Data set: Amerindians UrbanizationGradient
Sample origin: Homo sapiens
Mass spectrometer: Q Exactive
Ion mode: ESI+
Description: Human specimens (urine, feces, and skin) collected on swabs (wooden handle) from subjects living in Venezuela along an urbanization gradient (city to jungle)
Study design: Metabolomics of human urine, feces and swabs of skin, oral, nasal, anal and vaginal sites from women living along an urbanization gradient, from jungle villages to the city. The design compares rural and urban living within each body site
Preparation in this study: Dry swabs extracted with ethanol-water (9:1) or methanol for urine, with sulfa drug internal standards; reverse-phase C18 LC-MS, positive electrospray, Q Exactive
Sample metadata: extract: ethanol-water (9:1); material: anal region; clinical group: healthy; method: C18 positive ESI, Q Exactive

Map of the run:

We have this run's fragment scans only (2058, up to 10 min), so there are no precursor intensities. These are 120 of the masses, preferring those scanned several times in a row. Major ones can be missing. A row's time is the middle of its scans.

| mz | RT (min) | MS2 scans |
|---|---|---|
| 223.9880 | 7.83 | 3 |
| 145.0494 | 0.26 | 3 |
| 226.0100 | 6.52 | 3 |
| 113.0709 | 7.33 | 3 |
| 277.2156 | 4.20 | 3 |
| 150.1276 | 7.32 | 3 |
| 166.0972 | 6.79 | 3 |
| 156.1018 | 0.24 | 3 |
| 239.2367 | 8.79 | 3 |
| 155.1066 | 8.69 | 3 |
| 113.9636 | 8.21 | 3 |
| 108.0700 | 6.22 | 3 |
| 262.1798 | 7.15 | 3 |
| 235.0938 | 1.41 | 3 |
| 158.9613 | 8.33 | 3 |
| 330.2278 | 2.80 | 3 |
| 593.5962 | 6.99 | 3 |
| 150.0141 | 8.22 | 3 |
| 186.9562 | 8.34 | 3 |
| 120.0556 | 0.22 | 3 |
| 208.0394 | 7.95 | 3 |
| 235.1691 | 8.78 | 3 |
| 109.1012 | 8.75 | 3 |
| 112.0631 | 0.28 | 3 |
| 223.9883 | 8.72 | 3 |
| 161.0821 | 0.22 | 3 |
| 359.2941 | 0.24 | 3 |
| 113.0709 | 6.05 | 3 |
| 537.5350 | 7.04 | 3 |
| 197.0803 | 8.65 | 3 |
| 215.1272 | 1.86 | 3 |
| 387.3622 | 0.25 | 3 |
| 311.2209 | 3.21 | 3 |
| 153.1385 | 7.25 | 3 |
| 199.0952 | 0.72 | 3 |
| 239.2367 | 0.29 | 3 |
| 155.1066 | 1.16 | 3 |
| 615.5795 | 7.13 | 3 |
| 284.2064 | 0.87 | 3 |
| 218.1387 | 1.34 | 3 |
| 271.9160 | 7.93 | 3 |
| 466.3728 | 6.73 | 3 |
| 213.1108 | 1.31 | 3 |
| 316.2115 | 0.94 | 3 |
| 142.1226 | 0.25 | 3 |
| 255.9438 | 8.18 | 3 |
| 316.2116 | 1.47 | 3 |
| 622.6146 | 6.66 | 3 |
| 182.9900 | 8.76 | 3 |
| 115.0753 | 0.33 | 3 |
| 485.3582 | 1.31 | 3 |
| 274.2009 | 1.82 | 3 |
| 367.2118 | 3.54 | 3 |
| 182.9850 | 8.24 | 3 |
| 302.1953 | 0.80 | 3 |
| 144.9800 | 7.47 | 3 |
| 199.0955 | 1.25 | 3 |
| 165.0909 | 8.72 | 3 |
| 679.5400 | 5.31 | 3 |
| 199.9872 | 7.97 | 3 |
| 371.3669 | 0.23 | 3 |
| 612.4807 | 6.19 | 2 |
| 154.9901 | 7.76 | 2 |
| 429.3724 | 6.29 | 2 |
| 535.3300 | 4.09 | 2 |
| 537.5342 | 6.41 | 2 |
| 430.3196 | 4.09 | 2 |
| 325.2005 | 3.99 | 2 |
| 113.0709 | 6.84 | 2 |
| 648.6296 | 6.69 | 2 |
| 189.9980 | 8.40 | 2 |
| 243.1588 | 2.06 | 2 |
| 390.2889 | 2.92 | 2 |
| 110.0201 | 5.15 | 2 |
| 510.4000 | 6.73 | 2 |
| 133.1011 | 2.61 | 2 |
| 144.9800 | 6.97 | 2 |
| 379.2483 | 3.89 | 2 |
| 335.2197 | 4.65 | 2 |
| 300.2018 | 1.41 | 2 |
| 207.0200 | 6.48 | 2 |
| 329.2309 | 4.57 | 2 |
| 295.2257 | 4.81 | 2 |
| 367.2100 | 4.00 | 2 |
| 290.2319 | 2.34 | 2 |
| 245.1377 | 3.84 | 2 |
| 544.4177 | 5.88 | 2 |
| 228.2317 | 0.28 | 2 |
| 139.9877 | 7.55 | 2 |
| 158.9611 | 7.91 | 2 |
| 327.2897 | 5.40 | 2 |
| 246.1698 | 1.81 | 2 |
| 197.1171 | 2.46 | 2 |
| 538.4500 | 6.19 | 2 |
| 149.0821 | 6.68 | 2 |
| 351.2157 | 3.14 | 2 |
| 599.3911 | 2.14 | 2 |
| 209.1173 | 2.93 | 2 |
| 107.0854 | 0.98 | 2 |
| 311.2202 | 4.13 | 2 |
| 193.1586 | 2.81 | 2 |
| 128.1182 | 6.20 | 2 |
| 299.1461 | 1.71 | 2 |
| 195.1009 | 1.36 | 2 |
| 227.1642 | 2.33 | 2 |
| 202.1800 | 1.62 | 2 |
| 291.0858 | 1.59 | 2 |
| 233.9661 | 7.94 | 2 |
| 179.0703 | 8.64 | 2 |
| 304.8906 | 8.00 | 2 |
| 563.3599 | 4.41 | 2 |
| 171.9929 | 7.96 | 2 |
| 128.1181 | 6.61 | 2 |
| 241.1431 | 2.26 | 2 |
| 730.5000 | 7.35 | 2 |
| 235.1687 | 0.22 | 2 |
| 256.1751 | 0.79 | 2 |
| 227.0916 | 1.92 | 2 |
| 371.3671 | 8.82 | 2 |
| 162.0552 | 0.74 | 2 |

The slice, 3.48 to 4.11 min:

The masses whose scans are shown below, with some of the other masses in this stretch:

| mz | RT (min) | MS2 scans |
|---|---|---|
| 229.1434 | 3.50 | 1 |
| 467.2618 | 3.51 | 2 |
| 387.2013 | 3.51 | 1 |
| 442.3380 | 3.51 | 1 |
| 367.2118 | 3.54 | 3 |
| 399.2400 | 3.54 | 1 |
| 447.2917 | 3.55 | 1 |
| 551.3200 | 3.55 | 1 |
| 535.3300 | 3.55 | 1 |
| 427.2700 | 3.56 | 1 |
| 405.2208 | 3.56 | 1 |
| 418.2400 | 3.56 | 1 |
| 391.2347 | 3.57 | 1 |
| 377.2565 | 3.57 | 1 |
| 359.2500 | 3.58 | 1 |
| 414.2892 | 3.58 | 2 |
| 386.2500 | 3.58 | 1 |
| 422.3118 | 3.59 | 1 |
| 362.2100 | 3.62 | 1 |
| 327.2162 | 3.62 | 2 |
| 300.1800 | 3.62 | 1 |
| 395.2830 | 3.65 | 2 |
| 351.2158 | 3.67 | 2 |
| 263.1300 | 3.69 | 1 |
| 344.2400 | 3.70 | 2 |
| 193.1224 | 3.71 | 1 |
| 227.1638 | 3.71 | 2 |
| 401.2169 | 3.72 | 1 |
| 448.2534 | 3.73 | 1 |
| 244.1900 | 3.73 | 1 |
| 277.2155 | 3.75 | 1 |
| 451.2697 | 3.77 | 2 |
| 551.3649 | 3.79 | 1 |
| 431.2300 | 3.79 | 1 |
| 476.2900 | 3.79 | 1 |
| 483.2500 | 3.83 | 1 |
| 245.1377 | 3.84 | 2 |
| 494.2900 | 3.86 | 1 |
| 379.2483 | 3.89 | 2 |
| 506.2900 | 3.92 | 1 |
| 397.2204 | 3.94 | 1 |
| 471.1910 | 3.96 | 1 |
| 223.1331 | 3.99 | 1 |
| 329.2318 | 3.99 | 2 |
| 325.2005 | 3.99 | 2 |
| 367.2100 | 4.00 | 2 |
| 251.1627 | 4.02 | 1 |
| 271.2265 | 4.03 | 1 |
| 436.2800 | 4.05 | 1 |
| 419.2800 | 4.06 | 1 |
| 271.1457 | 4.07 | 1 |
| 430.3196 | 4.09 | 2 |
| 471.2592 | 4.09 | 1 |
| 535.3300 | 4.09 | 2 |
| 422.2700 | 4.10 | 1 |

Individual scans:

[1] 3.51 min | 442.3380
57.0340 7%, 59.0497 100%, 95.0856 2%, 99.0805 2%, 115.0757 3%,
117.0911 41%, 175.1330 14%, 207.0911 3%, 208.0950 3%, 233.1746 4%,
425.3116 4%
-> [M+NH4]+ of C21H44O8, probably PPG (7), CC(O)COC(C)COC(C)COC(C)COC(C)COC(C)COC(C)CO. Class: Organooxygen compounds.
Peak formulas, by exact mass: 175.1330: C9H19O3+; 117.0911: C6H13O2+; 59.0497: C3H7O+; 57.0340: C3H5O+
Candidates for C21H44O8 [M+NH4]+, with the chance of each: 71% PPG (7), CC(O)COC(C)COC(C)COC(C)COC(C)COC(C)COC(C)CO; 5% CC(O)COCC(C)OCC(C)OCC(C)OCC(C)OCC(C)OCC(C)O; 24% something else

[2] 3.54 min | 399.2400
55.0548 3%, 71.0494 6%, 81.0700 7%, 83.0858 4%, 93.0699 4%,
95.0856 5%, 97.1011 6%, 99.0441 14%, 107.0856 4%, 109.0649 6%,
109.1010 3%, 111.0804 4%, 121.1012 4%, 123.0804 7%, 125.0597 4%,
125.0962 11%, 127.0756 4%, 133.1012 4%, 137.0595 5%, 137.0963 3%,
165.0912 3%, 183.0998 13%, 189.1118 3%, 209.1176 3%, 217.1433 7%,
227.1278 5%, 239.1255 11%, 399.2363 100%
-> C21H35O7+; most likely C21H34O7 as [M+H]+. No structure assigned.
Peak formulas, by exact mass: 399.2363: C21H35O7+ precursor; 227.1278: C12H19O4+; 217.1433: C11H21O4+; 209.1176: C12H17O3+; 189.1118: C9H17O4+; 165.0912: C10H13O2+; 137.0963: C9H13O+; 137.0595: C8H9O2+; 127.0756: C7H11O2+; 125.0597: C7H9O2+; 111.0804: C7H11O+; 109.1010: C8H13+; 109.0649: C7H9O+; 107.0856: C8H11+; 99.0441: C5H7O2+; 97.1011: C7H13+; 95.0856: C7H11+; 93.0699: C7H9+; 83.0858: C6H11+; 81.0700: C6H9+; 71.0494: C4H7O+; 55.0548: C4H7+

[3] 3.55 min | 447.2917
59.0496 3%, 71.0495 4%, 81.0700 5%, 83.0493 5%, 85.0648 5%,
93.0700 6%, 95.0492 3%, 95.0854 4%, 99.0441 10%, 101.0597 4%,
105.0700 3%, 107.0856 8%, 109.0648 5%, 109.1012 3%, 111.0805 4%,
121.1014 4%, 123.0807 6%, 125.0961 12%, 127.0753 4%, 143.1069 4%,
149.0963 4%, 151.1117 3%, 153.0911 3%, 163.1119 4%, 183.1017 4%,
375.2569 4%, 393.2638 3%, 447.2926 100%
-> Comes out with scan 1, and the two masses fit one molecule, C21H44O8, as [M+NH4]+ there and [M+Na]+ here. From this scan alone: Best ion formula, uncertain: C26H40NO5+. The selected precursor is its M+1 isotope peak.

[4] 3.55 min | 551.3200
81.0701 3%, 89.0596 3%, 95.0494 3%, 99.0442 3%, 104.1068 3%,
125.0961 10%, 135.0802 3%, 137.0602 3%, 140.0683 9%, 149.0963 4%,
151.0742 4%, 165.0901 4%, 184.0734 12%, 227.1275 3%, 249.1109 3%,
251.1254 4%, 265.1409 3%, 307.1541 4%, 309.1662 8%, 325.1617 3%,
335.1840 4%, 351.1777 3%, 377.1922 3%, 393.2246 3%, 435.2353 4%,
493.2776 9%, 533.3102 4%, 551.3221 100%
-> Neutral losses: H2O to 533.3102. Fragments with one fitting formula: 149.0963 C10H13O+, 104.1068 C5H14NO+, 95.0494 C6H7O+, 89.0596 C4H9O2+, 81.0701 C6H9+.

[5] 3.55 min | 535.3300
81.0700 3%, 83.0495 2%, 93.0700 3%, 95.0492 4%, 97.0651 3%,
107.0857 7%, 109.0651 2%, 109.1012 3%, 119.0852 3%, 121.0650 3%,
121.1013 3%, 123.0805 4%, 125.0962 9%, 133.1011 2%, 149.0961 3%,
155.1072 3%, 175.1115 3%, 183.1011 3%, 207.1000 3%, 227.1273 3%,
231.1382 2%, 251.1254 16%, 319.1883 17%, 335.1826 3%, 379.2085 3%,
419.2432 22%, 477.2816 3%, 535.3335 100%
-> Best ion formula, uncertain: C26H48NO10+. The selected precursor is its M+1 isotope peak.

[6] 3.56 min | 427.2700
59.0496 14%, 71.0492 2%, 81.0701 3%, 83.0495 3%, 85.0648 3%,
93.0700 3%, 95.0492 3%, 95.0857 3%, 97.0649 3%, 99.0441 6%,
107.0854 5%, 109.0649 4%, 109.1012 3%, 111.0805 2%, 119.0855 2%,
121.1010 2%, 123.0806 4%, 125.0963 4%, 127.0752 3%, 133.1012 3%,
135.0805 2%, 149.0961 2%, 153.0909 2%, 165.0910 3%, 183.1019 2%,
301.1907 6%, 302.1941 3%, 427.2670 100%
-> Fragments with one fitting formula: 119.0855 C9H11+, 109.1012 C8H13+, 107.0854 C8H11+, 95.0857 C7H11+, 93.0700 C7H9+, 83.0495 C5H7O+, 81.0701 C6H9+, 59.0496 C3H7O+. Candidate ion formulas, none certain: C24H35N4O3+, score 0.14.

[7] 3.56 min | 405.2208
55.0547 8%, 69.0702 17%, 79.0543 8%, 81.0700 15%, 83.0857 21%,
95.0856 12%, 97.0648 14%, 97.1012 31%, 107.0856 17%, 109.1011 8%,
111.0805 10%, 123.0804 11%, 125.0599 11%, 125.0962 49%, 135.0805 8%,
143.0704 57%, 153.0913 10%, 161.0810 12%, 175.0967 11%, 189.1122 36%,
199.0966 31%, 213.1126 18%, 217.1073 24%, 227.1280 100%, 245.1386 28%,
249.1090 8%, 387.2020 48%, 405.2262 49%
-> Fragments with one fitting formula: 109.1011 C8H13+, 107.0856 C8H11+, 97.1012 C7H13+, 95.0856 C7H11+, 83.0857 C6H11+, 81.0700 C6H9+, 79.0543 C6H7+, 69.0702 C5H9+, 55.0547 C4H7+.

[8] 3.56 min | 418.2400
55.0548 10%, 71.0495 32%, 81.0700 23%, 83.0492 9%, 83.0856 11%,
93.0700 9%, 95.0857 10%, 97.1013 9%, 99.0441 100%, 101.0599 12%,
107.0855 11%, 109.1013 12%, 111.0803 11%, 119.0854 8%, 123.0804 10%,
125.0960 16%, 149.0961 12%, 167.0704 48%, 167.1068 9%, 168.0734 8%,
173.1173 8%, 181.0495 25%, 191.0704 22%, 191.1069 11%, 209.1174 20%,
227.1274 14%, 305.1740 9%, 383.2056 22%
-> C20H36NO8+; most likely C20H32O8 as [M+NH4]+. No structure assigned.
Peak formulas, by exact mass: 383.2056: C20H31O7+; 305.1740: C18H25O4+; 227.1274: C12H19O4+; 209.1174: C12H17O3+; 191.1069: C12H15O2+; 191.0704: C11H11O3+; 181.0495: C9H9O4+; 173.1173: C9H17O3+; 167.1068: C10H15O2+; 167.0704: C9H11O3+; 149.0961: C10H13O+; 119.0854: C9H11+; 111.0803: C7H11O+; 109.1013: C8H13+; 107.0855: C8H11+; 101.0599: C5H9O2+; 99.0441: C5H7O2+; 97.1013: C7H13+; 95.0857: C7H11+; 93.0700: C7H9+; 83.0856: C6H11+; 83.0492: C5H7O+; 81.0700: C6H9+; 71.0495: C4H7O+; 55.0548: C4H7+

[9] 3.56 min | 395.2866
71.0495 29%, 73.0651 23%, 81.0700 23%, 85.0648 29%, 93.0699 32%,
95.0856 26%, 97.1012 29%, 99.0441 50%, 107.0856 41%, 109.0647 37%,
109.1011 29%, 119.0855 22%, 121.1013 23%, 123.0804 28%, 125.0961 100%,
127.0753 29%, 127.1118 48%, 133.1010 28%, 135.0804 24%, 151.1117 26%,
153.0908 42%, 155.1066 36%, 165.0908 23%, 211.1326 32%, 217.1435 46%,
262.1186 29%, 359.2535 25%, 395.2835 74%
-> Fragments with one fitting formula: 119.0855 C9H11+, 109.1011 C8H13+, 107.0856 C8H11+, 97.1012 C7H13+, 95.0856 C7H11+, 93.0699 C7H9+, 81.0700 C6H9+, 73.0651 C4H9O+, 71.0495 C4H7O+.

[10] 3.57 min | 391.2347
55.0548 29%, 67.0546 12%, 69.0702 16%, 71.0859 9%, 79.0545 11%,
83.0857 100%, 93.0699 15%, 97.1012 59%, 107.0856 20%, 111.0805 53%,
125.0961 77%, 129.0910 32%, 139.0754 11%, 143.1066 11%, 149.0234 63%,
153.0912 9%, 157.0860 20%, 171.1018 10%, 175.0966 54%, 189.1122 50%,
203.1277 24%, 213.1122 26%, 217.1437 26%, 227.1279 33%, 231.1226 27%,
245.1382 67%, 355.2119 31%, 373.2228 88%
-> Best ion formula, uncertain: C19H35O8+.
Peak formulas, by exact mass: 373.2228: C19H33O7+; 355.2119: C19H31O6+; 245.1382: C12H21O5+; 231.1226: C11H19O5+; 227.1279: C12H19O4+; 217.1437: C11H21O4+; 213.1122: C11H17O4+; 203.1277: C10H19O4+; 189.1122: C9H17O4+; 175.0966: C8H15O4+; 171.1018: C9H15O3+; 157.0860: C8H13O3+; 153.0912: C9H13O2+; 149.0234: C8H5O3+; 143.1066: C8H15O2+; 139.0754: C8H11O2+; 129.0910: C7H13O2+; 111.0805: C7H11O+; 107.0856: C8H11+; 97.1012: C7H13+; 93.0699: C7H9+; 83.0857: C6H11+; 79.0545: C6H7+; 71.0859: C5H11+; 69.0702: C5H9+; 67.0546: C5H7+; 55.0548: C4H7+

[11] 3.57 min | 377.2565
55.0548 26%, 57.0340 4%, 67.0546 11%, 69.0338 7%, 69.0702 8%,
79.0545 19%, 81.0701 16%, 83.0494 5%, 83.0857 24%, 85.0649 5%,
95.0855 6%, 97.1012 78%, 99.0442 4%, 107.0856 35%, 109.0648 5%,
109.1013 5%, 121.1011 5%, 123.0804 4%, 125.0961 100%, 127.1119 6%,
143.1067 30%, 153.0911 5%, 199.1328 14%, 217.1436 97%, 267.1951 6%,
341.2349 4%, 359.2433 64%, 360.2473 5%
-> Fragments with one fitting formula: 127.1119 C8H15O+, 107.0856 C8H11+, 97.1012 C7H13+, 95.0855 C7H11+, 83.0857 C6H11+, 83.0494 C5H7O+, 81.0701 C6H9+, 79.0545 C6H7+, 69.0702 C5H9+, 69.0338 C4H5O+, 67.0546 C5H7+, 55.0548 C4H7+. Candidate ion formulas, none certain: C20H33N4O3+, score 0.47.

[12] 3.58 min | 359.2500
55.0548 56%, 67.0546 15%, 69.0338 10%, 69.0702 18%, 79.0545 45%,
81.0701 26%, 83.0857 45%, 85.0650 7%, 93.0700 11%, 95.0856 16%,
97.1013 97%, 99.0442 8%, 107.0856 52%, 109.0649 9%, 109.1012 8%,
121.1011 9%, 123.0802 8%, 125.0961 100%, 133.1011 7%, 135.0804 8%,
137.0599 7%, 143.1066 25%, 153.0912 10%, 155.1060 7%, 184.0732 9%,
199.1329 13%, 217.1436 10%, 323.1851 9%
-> Fragments with one fitting formula: 109.1012 C8H13+, 107.0856 C8H11+, 97.1013 C7H13+, 95.0856 C7H11+, 93.0700 C7H9+, 85.0650 C5H9O+, 83.0857 C6H11+, 81.0701 C6H9+, 79.0545 C6H7+, 69.0702 C5H9+, 69.0338 C4H5O+, 67.0546 C5H7+, 55.0548 C4H7+.

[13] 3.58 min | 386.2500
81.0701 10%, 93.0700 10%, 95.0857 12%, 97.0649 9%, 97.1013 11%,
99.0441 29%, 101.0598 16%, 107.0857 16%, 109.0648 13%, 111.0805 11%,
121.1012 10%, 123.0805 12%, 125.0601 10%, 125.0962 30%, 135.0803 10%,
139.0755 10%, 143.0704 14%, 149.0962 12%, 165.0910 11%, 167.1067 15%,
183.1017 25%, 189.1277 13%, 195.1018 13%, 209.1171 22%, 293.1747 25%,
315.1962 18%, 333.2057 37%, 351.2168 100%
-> Fragments with one fitting formula: 125.0601 C7H9O2+, 107.0857 C8H11+, 97.1013 C7H13+, 95.0857 C7H11+, 93.0700 C7H9+, 81.0701 C6H9+.

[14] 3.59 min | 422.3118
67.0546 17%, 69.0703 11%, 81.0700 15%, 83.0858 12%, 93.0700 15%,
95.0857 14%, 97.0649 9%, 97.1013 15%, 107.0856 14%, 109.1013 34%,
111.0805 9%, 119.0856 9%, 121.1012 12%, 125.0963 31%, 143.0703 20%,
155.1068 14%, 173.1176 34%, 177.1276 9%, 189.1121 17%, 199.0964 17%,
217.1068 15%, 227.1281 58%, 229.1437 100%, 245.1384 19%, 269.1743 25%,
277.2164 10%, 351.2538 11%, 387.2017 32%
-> A weak lead: MG 18:1;O3, C21H40O7, [M+NH4]+.
Peak formulas, by exact mass: 351.2538: C21H35O4+; 277.2164: C18H29O2+; 229.1437: C12H21O4+; 227.1281: C12H19O4+; 217.1068: C10H17O5+; 199.0964: C10H15O4+; 189.1121: C9H17O4+; 177.1276: C12H17O+; 173.1176: C9H17O3+; 155.1068: C9H15O2+; 143.0703: C7H11O3+; 119.0856: C9H11+; 111.0805: C7H11O+; 109.1013: C8H13+; 107.0856: C8H11+; 97.1013: C7H13+; 97.0649: C6H9O+; 95.0857: C7H11+; 93.0700: C7H9+; 83.0858: C6H11+; 81.0700: C6H9+; 69.0703: C5H9+; 67.0546: C5H7+

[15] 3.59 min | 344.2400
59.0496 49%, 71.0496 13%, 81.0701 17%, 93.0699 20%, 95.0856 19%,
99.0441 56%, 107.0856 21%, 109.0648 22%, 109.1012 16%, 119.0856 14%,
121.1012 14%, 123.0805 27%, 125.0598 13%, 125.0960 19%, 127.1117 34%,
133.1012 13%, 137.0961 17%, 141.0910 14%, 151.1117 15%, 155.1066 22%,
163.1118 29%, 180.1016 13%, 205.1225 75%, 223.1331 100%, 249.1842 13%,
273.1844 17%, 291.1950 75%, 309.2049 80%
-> Fragments with one fitting formula: 119.0856 C9H11+, 109.1012 C8H13+, 107.0856 C8H11+, 95.0856 C7H11+, 93.0699 C7H9+, 81.0701 C6H9+, 71.0496 C4H7O+, 59.0496 C3H7O+.

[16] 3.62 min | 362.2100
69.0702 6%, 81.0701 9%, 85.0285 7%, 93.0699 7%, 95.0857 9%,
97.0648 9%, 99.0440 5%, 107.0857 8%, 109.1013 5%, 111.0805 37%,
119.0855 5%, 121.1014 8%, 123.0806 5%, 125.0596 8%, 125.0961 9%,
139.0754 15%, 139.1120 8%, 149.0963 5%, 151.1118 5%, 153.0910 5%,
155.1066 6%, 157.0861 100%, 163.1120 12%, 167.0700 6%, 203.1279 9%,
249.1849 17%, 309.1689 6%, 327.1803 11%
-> Fragments with one fitting formula: 163.1120 C11H15O+, 139.1120 C9H15O+, 107.0857 C8H11+, 95.0857 C7H11+, 93.0699 C7H9+, 85.0285 C4H5O2+, 81.0701 C6H9+, 69.0702 C5H9+. Candidate ion formulas, none certain: C17H33NO5P+, score 0.29.

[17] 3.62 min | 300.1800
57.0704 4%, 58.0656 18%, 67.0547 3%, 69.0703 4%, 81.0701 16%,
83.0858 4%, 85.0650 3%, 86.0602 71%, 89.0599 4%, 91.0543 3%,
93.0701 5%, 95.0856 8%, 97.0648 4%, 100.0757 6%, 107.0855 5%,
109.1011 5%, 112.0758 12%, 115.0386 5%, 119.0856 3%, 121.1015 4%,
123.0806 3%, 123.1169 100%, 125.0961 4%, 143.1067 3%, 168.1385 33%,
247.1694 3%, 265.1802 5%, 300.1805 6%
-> Best ion formula, uncertain: C15H26NO5+.
Peak formulas, by exact mass: 300.1805: C15H26NO5+ precursor; 168.1385: C10H18NO+; 123.1169: C9H15+; 115.0386: C5H7O3+; 112.0758: C6H10NO+; 109.1011: C8H13+; 107.0855: C8H11+; 100.0757: C5H10NO+; 95.0856: C7H11+; 93.0701: C7H9+; 89.0599: C4H9O2+; 86.0602: C4H8NO+; 83.0858: C6H11+; 81.0701: C6H9+; 58.0656: C3H8N+; 57.0704: C4H9+

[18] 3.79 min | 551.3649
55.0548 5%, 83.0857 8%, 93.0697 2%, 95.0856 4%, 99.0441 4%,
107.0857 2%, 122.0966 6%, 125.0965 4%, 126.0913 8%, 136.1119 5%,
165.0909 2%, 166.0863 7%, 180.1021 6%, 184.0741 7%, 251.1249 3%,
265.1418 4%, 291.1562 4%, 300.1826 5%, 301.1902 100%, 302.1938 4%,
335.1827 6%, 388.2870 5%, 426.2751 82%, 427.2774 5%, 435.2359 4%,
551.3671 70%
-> Fragments with one fitting formula: 136.1119 C9H14N+, 122.0966 C8H12N+, 83.0857 C6H11+, 55.0548 C4H7+.

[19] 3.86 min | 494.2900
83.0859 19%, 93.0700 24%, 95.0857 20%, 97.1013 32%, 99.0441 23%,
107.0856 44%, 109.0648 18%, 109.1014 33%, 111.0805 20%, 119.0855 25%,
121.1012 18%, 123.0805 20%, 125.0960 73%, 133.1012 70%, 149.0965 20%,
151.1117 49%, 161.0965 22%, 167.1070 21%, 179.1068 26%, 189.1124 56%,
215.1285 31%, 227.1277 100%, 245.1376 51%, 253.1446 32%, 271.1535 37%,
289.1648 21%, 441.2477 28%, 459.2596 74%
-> Fragments with one fitting formula: 149.0965 C10H13O+, 119.0855 C9H11+, 109.1014 C8H13+, 107.0856 C8H11+, 97.1013 C7H13+, 95.0857 C7H11+, 93.0700 C7H9+, 83.0859 C6H11+.

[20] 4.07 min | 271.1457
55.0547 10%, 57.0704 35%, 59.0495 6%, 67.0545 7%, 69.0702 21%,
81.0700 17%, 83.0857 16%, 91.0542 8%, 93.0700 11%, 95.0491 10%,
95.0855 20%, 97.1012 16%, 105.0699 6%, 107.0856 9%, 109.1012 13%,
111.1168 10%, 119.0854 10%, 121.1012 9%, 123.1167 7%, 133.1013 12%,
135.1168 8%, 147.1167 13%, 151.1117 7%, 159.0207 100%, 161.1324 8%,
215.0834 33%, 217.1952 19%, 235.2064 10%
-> Best ion formula, uncertain: C15H24ClO2+.
Peak formulas, by exact mass: 215.0834: C11H16ClO2+; 161.1324: C12H17+; 159.0207: C7H8ClO2+; 151.1117: C10H15O+; 147.1167: C11H15+; 135.1168: C10H15+; 123.1167: C9H15+; 119.0854: C9H11+; 111.1168: C8H15+; 109.1012: C8H13+; 107.0856: C8H11+; 105.0699: C8H9+; 97.1012: C7H13+; 95.0855: C7H11+; 95.0491: C6H7O+; 93.0700: C7H9+; 91.0542: C7H7+; 83.0857: C6H11+; 81.0700: C6H9+; 69.0702: C5H9+; 67.0545: C5H7+; 59.0495: C3H7O+; 57.0704: C4H9+; 55.0547: C4H7+
Candidates for C15H23ClO2 [M+H]+, with the chance of each: 10% CC(C=CC1=CCC(C)C1(C)C)C(C)OC(=O)Cl; 7% CC1=CCC(C=CC(C)C(C)OC(=O)Cl)C1(C)C; 83% something else

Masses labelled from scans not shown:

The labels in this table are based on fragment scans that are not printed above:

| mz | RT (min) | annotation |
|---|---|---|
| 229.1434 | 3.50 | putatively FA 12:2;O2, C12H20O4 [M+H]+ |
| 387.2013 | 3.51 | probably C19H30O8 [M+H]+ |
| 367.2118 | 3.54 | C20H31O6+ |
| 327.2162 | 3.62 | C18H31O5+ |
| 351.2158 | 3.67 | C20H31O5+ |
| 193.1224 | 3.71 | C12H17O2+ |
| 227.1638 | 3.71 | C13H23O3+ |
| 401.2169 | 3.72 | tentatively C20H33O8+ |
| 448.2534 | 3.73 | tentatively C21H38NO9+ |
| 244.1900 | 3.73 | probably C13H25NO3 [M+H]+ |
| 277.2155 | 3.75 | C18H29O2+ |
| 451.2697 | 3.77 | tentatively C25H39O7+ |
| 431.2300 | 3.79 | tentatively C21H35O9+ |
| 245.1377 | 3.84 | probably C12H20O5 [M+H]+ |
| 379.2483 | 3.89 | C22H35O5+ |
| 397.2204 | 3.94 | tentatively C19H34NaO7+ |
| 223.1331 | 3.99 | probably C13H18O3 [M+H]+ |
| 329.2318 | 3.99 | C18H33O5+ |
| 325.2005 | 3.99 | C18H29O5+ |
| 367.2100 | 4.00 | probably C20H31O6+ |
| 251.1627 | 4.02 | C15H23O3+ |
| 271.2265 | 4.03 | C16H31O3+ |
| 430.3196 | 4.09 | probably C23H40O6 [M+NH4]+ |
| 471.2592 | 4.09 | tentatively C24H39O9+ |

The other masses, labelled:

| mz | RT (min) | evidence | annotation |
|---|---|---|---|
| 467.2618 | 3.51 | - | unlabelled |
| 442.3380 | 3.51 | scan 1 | likely PPG (7), C21H44O8 [M+NH4]+, usually a lab contaminant |
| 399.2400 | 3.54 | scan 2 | probably C21H34O7 [M+H]+ |
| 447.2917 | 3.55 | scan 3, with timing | probably [M+Na]+ of the molecule that gives 442.3380 (likely PPG (7)), usually a lab contaminant |
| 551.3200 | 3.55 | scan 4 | unlabelled |
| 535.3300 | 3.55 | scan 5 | perhaps an isotope peak of C26H48NO10+ |
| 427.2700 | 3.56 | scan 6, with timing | probably [M+Na]+ of the molecule that gives 422.3118 (tentatively MG 18:1;O3) |
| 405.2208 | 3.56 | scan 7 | unlabelled |
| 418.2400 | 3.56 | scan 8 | probably C20H32O8 [M+NH4]+ |
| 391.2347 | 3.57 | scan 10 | tentatively C19H35O8+ |
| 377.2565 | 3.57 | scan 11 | unlabelled |
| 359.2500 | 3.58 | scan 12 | unlabelled |
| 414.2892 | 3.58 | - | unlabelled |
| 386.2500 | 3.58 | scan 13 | unlabelled |
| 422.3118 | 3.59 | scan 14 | tentatively MG 18:1;O3, C21H40O7 [M+NH4]+ |
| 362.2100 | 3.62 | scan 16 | unlabelled |
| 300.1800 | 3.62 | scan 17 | tentatively C15H26NO5+ |
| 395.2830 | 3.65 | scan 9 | unlabelled |
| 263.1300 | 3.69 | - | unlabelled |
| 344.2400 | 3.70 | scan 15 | unlabelled |
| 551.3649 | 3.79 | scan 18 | unlabelled |
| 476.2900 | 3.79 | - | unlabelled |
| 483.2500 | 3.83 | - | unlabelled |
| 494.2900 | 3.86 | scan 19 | unlabelled |
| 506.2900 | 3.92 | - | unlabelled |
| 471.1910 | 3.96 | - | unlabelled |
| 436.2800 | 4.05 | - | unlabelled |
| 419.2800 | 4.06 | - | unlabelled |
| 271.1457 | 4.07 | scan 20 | tentatively C15H24ClO2+ |
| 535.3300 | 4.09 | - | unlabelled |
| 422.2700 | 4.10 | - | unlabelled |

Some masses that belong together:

- At 3.51 min, 2 masses probably come from one molecule, likely PPG (7) (C21H44O8), usually a lab contaminant: 442.3380 [M+NH4]+ and 447.2917 [M+Na]+.
- At 3.59 min, 2 masses probably come from one molecule, tentatively MG 18:1;O3 (C21H40O7): 422.3118 [M+NH4]+ and 427.2700 [M+Na]+.